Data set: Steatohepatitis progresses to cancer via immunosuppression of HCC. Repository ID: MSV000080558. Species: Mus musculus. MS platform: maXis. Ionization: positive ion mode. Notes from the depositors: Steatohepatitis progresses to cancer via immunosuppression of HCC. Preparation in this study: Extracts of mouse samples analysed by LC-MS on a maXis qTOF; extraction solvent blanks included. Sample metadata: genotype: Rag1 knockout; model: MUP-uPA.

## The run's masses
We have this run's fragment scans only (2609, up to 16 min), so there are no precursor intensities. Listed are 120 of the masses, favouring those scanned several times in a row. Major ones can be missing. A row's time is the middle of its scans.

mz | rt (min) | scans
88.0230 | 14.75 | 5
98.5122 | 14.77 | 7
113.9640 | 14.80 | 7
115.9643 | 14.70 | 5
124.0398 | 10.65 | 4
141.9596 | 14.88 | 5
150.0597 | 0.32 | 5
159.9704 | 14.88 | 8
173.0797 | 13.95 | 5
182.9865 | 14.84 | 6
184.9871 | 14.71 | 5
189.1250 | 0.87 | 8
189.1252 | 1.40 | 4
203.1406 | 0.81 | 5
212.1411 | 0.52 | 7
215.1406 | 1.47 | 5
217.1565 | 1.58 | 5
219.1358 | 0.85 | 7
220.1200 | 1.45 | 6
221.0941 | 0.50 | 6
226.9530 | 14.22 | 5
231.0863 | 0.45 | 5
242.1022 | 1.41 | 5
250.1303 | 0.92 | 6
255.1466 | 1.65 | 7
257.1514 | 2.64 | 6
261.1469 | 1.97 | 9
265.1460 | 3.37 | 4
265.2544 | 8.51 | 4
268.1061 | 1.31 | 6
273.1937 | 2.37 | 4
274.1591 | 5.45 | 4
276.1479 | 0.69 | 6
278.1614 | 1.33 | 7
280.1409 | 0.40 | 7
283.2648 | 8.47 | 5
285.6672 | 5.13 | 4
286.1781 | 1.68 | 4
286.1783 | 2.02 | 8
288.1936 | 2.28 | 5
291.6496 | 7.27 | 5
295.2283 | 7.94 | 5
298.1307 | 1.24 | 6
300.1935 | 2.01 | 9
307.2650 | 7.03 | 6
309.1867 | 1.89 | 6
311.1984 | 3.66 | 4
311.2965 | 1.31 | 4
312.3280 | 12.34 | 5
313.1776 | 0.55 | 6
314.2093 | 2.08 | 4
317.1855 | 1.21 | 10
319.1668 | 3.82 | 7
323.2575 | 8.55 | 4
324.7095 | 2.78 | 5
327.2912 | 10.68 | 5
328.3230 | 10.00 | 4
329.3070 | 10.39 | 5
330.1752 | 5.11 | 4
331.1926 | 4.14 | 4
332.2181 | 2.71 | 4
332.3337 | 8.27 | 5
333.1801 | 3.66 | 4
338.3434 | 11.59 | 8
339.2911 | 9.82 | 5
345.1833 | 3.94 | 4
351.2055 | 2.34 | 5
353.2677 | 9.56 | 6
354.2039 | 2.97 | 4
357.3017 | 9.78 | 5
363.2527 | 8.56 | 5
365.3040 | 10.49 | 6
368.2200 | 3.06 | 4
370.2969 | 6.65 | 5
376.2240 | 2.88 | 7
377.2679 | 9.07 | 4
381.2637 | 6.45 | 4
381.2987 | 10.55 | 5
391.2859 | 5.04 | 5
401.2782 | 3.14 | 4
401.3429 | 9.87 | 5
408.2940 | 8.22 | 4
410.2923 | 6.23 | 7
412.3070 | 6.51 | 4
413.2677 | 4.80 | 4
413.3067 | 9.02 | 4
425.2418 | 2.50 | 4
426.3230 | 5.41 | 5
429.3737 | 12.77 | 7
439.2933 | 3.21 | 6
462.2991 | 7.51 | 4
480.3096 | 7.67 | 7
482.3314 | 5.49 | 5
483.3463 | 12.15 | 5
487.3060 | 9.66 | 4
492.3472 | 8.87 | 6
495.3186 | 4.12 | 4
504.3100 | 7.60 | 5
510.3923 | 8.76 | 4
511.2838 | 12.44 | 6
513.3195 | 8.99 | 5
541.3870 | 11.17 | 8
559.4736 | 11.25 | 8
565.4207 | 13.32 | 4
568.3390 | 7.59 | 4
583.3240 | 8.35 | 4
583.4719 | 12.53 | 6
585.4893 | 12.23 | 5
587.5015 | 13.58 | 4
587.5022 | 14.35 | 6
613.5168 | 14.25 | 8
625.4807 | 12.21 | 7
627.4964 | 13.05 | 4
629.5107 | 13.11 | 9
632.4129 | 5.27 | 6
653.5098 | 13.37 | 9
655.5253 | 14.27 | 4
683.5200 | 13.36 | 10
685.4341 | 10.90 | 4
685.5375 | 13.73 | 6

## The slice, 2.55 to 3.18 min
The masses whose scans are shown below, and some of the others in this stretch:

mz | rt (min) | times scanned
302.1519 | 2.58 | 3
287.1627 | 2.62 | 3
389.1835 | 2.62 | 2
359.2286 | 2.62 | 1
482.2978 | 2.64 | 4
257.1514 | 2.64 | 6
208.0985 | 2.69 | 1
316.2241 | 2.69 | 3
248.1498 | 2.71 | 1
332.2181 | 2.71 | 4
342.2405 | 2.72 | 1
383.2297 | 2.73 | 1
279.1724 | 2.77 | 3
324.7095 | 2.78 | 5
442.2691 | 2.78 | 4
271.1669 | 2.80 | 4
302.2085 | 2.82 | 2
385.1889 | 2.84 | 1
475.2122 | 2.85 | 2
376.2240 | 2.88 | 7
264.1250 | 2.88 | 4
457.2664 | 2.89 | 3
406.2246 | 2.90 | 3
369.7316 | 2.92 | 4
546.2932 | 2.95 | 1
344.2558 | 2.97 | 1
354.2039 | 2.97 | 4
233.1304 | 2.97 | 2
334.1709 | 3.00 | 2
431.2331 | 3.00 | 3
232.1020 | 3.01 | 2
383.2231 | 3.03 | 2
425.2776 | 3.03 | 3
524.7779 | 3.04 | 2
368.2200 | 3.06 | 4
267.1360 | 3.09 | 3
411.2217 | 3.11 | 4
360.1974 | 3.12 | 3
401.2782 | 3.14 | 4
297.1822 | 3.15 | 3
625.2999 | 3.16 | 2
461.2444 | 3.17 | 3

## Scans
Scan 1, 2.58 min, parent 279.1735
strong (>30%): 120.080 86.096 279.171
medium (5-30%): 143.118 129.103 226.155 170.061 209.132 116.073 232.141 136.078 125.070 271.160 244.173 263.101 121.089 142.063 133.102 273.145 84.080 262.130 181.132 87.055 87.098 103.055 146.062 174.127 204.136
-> Best ion formula, uncertain: C15H23N2O3+.
Peak formulas, by exact mass: 279.171 C15H23N2O3+ (precursor) | 209.132 C11H17N2O2+ (C4H6O lost) | 181.132 C10H17N2O+ (C5H6O2 lost) | 146.062 C9H8NO+ | 143.118 C7H15N2O+ | 136.078 C8H10NO+ | 133.102 C10H13+ | 129.103 C6H13N2O+ | 125.070 C6H9N2O+ | 120.080 C8H10N+ | 116.073 C5H10NO2+ | 103.055 C8H7+ | 87.055 C3H7N2O+ | 86.096 C5H12N+ | 84.080 C5H10N+

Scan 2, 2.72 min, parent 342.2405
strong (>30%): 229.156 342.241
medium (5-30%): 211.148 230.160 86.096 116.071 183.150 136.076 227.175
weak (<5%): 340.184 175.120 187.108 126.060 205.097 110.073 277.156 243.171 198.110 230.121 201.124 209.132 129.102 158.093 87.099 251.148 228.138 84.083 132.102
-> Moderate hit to diprotin A, CCC(C)C(N)C(=O)N1CCCC1C(=O)NC(C(=O)O)C(C)CC; C17H31N3O4 as [M+H]+. The formula is firmer than the structure.
Peak formulas, by exact mass: 342.241 C17H32N3O4+ (precursor) | 229.156 C11H21N2O3+ | 211.148 C16H19+ | 183.150 C10H19N2O+ | 132.102 C6H14NO2+ | 86.096 C5H12N+

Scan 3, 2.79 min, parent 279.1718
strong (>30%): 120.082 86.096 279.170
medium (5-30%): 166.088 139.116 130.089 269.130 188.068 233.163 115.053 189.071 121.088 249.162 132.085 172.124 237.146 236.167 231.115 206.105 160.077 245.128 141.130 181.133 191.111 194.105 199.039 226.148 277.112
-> Ion C15H23N2O3+, likely [M+H]+ of C15H22N2O3; structure open.
Peak formulas, by exact mass: 279.170 C15H23N2O3+ (precursor) | 249.162 C14H21N2O2+ (CH2O lost) | 245.128 C14H17N2O2+ | 236.167 C14H22NO2+ (HNCO lost) | 233.163 C14H21N2O+ (CH2O2 lost) | 231.115 C13H15N2O2+ | 181.133 C10H17N2O+ (C5H6O2 lost) | 166.088 C9H12NO2+ | 160.077 C10H10NO+ | 121.088 C5H13O3+ | 120.082 C8H10N+ | 115.053 C9H7+ | 86.096 C5H12N+
Possible structures for C15H22N2O3 [M+H]+ (probability): H-Leu-Phe-OH, CC(C)CC(N)C(=O)NC(Cc1ccccc1)C(=O)O, p=15% | H-Ile-Phe, CCC(C)C(N)C(=O)NC(Cc1ccccc1)C(=O)O, p=11% | something else, p=74%

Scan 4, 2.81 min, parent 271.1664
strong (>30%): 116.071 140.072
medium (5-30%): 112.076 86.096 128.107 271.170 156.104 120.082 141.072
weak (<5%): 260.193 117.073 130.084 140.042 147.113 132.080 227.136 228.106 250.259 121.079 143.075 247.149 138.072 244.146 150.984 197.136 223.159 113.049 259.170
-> Ion C13H23N2O4+, likely [M+H]+ of C13H22N2O4; structure open.
Peak formulas, by exact mass: 156.104 C8H14NO2+ | 140.072 C7H10NO2+ | 128.107 C7H14NO+ | 120.082 C8H10N+ | 116.071 C5H10NO2+ | 112.076 C6H10NO+ | 86.096 C5H12N+
Possible structures for C13H22N2O4 [M+H]+ (probability): CC(=O)NC(CC(C)C)C(=O)N1CCCC1C(=O)O, p=6% | CCC(C)C(NC(C)=O)C(=O)N1CCCC1C(=O)O (in silico), p=6% | CC(=O)NC(C(=O)N1CCCC1C(=O)O)C(C)(C)C, p=3% | something else, p=85%

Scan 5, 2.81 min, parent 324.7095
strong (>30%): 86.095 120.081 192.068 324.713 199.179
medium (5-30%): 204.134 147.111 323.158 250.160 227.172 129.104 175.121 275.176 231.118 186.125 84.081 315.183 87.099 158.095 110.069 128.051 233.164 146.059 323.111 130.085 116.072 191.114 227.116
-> Low-mass fragments fit 116.072 C5H10NO2+, 86.095 C5H12N+, 84.081 C5H10N+. Possible markers: 86.095 (leucine or isoleucine immonium), 84.081 (lysine or pipecolate immonium).

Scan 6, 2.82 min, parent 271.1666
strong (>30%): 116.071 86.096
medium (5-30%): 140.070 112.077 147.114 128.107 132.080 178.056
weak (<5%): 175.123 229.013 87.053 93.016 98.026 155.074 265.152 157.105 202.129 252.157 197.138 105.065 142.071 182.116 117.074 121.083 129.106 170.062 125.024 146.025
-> Ion C13H23N2O4+, likely [M+H]+ of C13H22N2O4; structure open.
Peak formulas, by exact mass: 175.123 C11H15N2+ | 147.114 C6H15N2O2+ | 140.070 C7H10NO2+ | 132.080 C9H10N+ | 128.107 C7H14NO+ | 116.071 C5H10NO2+ | 112.077 C6H10NO+ | 98.026 C4H4NO2+ | 86.096 C5H12N+
Possible structures for C13H22N2O4 [M+H]+ (probability): CC(=O)NC(CC(C)C)C(=O)N1CCCC1C(=O)O, p=19% | something else, p=81%

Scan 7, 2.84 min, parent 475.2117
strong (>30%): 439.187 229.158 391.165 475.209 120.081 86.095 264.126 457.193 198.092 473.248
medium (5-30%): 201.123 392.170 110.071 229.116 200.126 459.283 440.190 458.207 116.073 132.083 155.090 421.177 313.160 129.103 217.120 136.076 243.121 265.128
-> Neutral losses: C6H10O5 to 313.160. Low-mass fragments fit 116.073 C5H10NO2+, 86.095 C5H12N+. Possible markers: 86.095 (leucine or isoleucine immonium).

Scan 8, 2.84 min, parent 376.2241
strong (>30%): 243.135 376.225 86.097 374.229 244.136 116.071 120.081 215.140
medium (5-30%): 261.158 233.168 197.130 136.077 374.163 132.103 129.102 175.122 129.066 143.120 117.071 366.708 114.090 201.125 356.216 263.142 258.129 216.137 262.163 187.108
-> Best ion formula, uncertain: C20H30N3O4+.
Peak formulas, by exact mass: 376.225 C20H30N3O4+ (precursor) | 261.158 C15H21N2O2+ | 258.129 C19H16N+ | 243.135 C11H19N2O4+ | 233.168 C14H21N2O+ | 215.140 C10H19N2O3+ | 201.125 C9H17N2O3+ | 197.130 C10H17N2O2+ | 187.108 C8H15N2O3+ | 143.120 C7H15N2O+ | 136.077 C8H10NO+ | 132.103 C6H14NO2+ | 129.102 C6H13N2O+ | 129.066 C5H9N2O2+ | 120.081 C8H10N+ | 116.071 C5H10NO2+ | 86.097 C5H12N+

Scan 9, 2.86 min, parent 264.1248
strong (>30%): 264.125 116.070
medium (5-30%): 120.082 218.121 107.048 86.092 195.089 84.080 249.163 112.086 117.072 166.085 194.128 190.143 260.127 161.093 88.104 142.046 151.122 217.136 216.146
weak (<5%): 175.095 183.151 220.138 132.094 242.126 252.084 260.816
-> Ion C14H18NO4+, likely [M+H]+ of C14H17NO4; structure open.
Peak formulas, by exact mass: 264.125 C14H18NO4+ (precursor) | 218.121 C13H16NO2+ (CH2O2 lost) | 120.082 C8H10N+ | 116.070 C5H10NO2+ | 107.048 C7H7O+ | 84.080 C5H10N+

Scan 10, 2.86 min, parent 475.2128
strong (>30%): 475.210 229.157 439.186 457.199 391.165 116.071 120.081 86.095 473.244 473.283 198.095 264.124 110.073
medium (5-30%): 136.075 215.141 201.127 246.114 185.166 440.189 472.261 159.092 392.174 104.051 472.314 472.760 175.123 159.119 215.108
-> Low-mass fragments fit 116.071 C5H10NO2+, 86.095 C5H12N+. Possible markers: 86.095 (leucine or isoleucine immonium). Ranked ion formulas (unconfirmed): C24H31N2O8+ 0.09.

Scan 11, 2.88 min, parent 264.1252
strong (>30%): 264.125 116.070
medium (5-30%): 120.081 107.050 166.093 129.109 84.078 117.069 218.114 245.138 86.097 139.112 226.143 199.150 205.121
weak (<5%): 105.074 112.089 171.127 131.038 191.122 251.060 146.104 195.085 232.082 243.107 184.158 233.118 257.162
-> Best ion formula, uncertain: C14H18NO4+.
Peak formulas, by exact mass: 264.125 C14H18NO4+ (precursor) | 205.121 C13H17O2+ (CHNO2 lost) | 139.112 C9H15O+ | 120.081 C8H10N+ | 117.069 C9H9+ | 116.070 C5H10NO2+ | 107.050 C7H7O+ | 86.097 C5H12N+

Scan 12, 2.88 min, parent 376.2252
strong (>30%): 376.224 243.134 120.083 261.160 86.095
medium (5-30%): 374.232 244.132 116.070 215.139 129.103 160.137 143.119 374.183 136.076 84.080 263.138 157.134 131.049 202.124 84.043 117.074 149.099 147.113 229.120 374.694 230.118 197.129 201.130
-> Best ion formula, uncertain: C20H30N3O4+.
Peak formulas, by exact mass: 376.224 C20H30N3O4+ (precursor) | 263.138 C14H19N2O3+ | 261.160 C15H21N2O2+ | 243.134 C11H19N2O4+ | 230.118 C14H16NO2+ | 229.120 C10H17N2O4+ | 215.139 C10H19N2O3+ | 202.124 C13H16NO+ | 201.130 C14H17O+ | 197.129 C10H17N2O2+ | 157.134 C8H17N2O+ | 147.113 C6H15N2O2+ | 143.119 C7H15N2O+ | 136.076 C8H10NO+ | 131.049 C9H7O+ | 129.103 C6H13N2O+ | 120.083 C8H10N+ | 116.070 C5H10NO2+ | 86.095 C5H12N+ | 84.080 C5H10N+
Possible structures for C20H29N3O4 [M+H]+ (probability): Leu-Phe-Pro, CC(C)CC(N)C(=O)NC(Cc1ccccc1)C(=O)N1CCCC1C(=O)O, p=21% | Ile-Phe-Pro, CCC(C)C(N)C(=O)NC(Cc1ccccc1)C(=O)N1CCCC1C(=O)O, p=15% | Phe-Leu-Pro, CC(C)CC(NC(=O)C(N)Cc1ccccc1)C(=O)N1CCCC1C(=O)O, p=3% | Phe-Ile-Pro, CCC(C)C(NC(=O)C(N)Cc1ccccc1)C(=O)N1CCCC1C(=O)O, p=3% | something else, p=58%

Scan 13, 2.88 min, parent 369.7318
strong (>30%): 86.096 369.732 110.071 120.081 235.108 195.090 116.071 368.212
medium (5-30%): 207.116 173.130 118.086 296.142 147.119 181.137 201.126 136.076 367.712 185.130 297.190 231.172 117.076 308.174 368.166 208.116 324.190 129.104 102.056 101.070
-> Low-mass fragments fit 118.086 C5H12NO2+, 116.071 C5H10NO2+, 102.056 C4H8NO2+, 101.070 C4H9N2O+, 86.096 C5H12N+. Possible markers: 86.096 (leucine or isoleucine immonium).

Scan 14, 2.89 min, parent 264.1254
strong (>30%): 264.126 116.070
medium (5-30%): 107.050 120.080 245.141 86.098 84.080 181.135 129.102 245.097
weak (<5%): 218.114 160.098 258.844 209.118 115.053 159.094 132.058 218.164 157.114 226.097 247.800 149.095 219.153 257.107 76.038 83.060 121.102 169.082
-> Best ion formula, uncertain: C14H18NO4+.
Peak formulas, by exact mass: 264.126 C14H18NO4+ (precursor) | 209.118 C12H17O3+ (C2HNO lost) | 160.098 C7H14NO3+ | 149.095 C10H13O+ | 121.102 C9H13+ | 120.080 C8H10N+ | 116.070 C5H10NO2+ | 115.053 C9H7+ | 107.050 C7H7O+ | 86.098 C5H12N+ | 84.080 C5H10N+ | 76.038 C2H6NO2+

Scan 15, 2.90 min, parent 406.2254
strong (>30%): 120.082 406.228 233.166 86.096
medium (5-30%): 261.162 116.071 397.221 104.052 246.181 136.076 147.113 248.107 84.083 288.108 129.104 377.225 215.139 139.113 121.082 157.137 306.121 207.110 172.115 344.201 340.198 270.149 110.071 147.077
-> Best ion formula, uncertain: C22H32NO6+. Another ion of the same compound would help confirm this.
Peak formulas, by exact mass: 406.228 C22H32NO6+ (precursor) | 270.149 C17H20NO2+ | 261.162 C20H21+ | 172.115 C12H14N+ | 139.113 C9H15O+ | 136.076 C8H10NO+ | 120.082 C8H10N+ | 116.071 C5H10NO2+ | 86.096 C5H12N+ | 84.083 C5H10N+

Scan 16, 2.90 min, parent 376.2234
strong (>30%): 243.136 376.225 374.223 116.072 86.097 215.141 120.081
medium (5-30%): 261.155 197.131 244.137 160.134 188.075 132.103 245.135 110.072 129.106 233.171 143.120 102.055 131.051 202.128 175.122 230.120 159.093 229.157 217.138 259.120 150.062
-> Ion C20H30N3O4+, likely [M+H]+ of C20H29N3O4; structure open. A better scan would help confirm this.
Peak formulas, by exact mass: 376.225 C20H30N3O4+ (precursor) | 245.135 C19H17+ | 243.136 C11H19N2O4+ | 230.120 C14H16NO2+ | 229.157 C11H21N2O3+ | 215.141 C10H19N2O3+ | 197.131 C10H17N2O2+ | 160.134 C8H18NO2+ | 159.093 C10H11N2+ | 143.120 C7H15N2O+ | 132.103 C6H14NO2+ | 131.051 C9H7O+ | 120.081 C8H10N+ | 116.072 C5H10NO2+ | 110.072 C5H8N3+ | 102.055 C4H8NO2+ | 86.097 C5H12N+
Possible structures for C20H29N3O4 [M+H]+ (probability): Ile-Phe-Pro, CCC(C)C(N)C(=O)NC(Cc1ccccc1)C(=O)N1CCCC1C(=O)O, p=15% | Leu-Phe-Pro, CC(C)CC(N)C(=O)NC(Cc1ccccc1)C(=O)N1CCCC1C(=O)O, p=13% | Phe-Ile-Pro, CCC(C)C(NC(=O)C(N)Cc1ccccc1)C(=O)N1CCCC1C(=O)O, p=6% | Phe-Leu-Pro, CC(C)CC(NC(=O)C(N)Cc1ccccc1)C(=O)N1CCCC1C(=O)O, p=6% | something else, p=60%

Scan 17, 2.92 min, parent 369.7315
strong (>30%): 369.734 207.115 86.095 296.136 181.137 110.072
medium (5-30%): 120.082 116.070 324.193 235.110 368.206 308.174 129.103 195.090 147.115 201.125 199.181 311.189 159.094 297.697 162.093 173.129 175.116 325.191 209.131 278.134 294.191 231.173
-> Low-mass fragments fit 116.070 C5H10NO2+, 86.095 C5H12N+. Possible markers: 86.095 (leucine or isoleucine immonium).

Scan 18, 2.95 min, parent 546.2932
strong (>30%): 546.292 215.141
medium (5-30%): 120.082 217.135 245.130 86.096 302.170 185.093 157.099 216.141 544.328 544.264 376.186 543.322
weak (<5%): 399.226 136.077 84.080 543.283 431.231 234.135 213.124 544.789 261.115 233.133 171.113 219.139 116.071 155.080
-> Low-mass fragments fit 116.071 C5H10NO2+, 86.096 C5H12N+, 84.080 C5H10N+. Possible markers: 86.096 (leucine or isoleucine immonium).

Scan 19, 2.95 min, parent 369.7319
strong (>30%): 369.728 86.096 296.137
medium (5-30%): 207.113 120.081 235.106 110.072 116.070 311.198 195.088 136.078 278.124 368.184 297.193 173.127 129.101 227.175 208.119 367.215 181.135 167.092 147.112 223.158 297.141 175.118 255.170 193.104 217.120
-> Low-mass fragments fit 147.112 C6H15N2O2+, 116.070 C5H10NO2+, 86.096 C5H12N+. Possible markers: 86.096 (leucine or isoleucine immonium).

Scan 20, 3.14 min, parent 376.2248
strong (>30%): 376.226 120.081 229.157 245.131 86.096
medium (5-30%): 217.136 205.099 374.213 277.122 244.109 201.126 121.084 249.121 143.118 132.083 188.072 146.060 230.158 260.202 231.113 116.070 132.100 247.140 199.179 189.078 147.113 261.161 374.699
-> Ion C20H30N3O4+, likely [M+H]+ of C20H29N3O4; structure open. A better scan would help confirm this.
Peak formulas, by exact mass: 376.226 C20H30N3O4+ (precursor) | 277.122 C14H17N2O4+ (C6H13N lost) | 261.161 C15H21N2O2+ | 260.202 C17H26NO+ | 245.131 C14H17N2O2+ | 244.109 C13H14N3O2+ | 231.113 C13H15N2O2+ | 229.157 C11H21N2O3+ | 217.136 C13H17N2O+ | 205.099 C11H13N2O2+ | 201.126 C9H17N2O3+ | 188.072 C11H10NO2+ | 147.113 C6H15N2O2+ | 146.060 C9H8NO+ | 143.118 C7H15N2O+ | 132.083 C9H10N+ | 120.081 C8H10N+ | 116.070 C5H10NO2+ | 86.096 C5H12N+
Possible structures for C20H29N3O4 [M+H]+ (probability): Phe-Pro-Ile, CCC(C)C(NC(=O)C1CCCN1C(=O)C(N)Cc1ccccc1)C(=O)O, p=17% | Leu-Phe-Pro, CC(C)CC(N)C(=O)NC(Cc1ccccc1)C(=O)N1CCCC1C(=O)O, p=4% | Ile-Phe-Pro, CCC(C)C(N)C(=O)NC(Cc1ccccc1)C(=O)N1CCCC1C(=O)O, p=3% | something else, p=76%

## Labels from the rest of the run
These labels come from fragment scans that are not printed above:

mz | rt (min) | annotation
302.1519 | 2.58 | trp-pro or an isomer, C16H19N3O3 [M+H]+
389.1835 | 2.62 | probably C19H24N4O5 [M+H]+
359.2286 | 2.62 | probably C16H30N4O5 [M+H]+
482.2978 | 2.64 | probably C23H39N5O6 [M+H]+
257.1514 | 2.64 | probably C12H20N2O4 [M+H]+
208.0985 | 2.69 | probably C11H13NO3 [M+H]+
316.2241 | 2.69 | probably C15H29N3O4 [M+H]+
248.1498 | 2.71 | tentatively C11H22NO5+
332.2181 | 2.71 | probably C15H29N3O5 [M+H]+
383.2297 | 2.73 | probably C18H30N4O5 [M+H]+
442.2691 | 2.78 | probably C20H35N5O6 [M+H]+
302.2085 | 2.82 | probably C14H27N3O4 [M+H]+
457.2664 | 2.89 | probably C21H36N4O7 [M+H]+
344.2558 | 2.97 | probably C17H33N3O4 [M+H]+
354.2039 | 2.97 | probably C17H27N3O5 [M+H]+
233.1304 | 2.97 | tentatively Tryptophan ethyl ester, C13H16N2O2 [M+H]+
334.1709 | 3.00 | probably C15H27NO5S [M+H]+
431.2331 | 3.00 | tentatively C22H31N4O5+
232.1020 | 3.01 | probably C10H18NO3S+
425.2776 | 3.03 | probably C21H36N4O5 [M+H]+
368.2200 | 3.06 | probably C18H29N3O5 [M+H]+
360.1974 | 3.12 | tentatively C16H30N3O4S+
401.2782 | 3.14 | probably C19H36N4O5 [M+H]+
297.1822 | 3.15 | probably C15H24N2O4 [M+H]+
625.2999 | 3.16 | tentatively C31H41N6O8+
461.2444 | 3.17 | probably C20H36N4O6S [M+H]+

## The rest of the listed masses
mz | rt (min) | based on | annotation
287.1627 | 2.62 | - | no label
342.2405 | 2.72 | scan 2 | tentatively diprotin A or an isomer, C17H31N3O4 [M+H]+
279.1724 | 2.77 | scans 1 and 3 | probably C15H22N2O3 [M+H]+
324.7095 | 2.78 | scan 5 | no label
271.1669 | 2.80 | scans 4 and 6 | probably C13H22N2O4 [M+H]+
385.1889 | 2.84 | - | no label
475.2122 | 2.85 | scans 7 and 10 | no label
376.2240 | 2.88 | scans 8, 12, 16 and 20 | probably C20H29N3O4 [M+H]+
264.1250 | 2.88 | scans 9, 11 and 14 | probably C14H17NO4 [M+H]+
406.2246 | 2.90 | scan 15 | tentatively C22H32NO6+
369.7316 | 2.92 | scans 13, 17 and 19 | no label
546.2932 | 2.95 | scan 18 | no label
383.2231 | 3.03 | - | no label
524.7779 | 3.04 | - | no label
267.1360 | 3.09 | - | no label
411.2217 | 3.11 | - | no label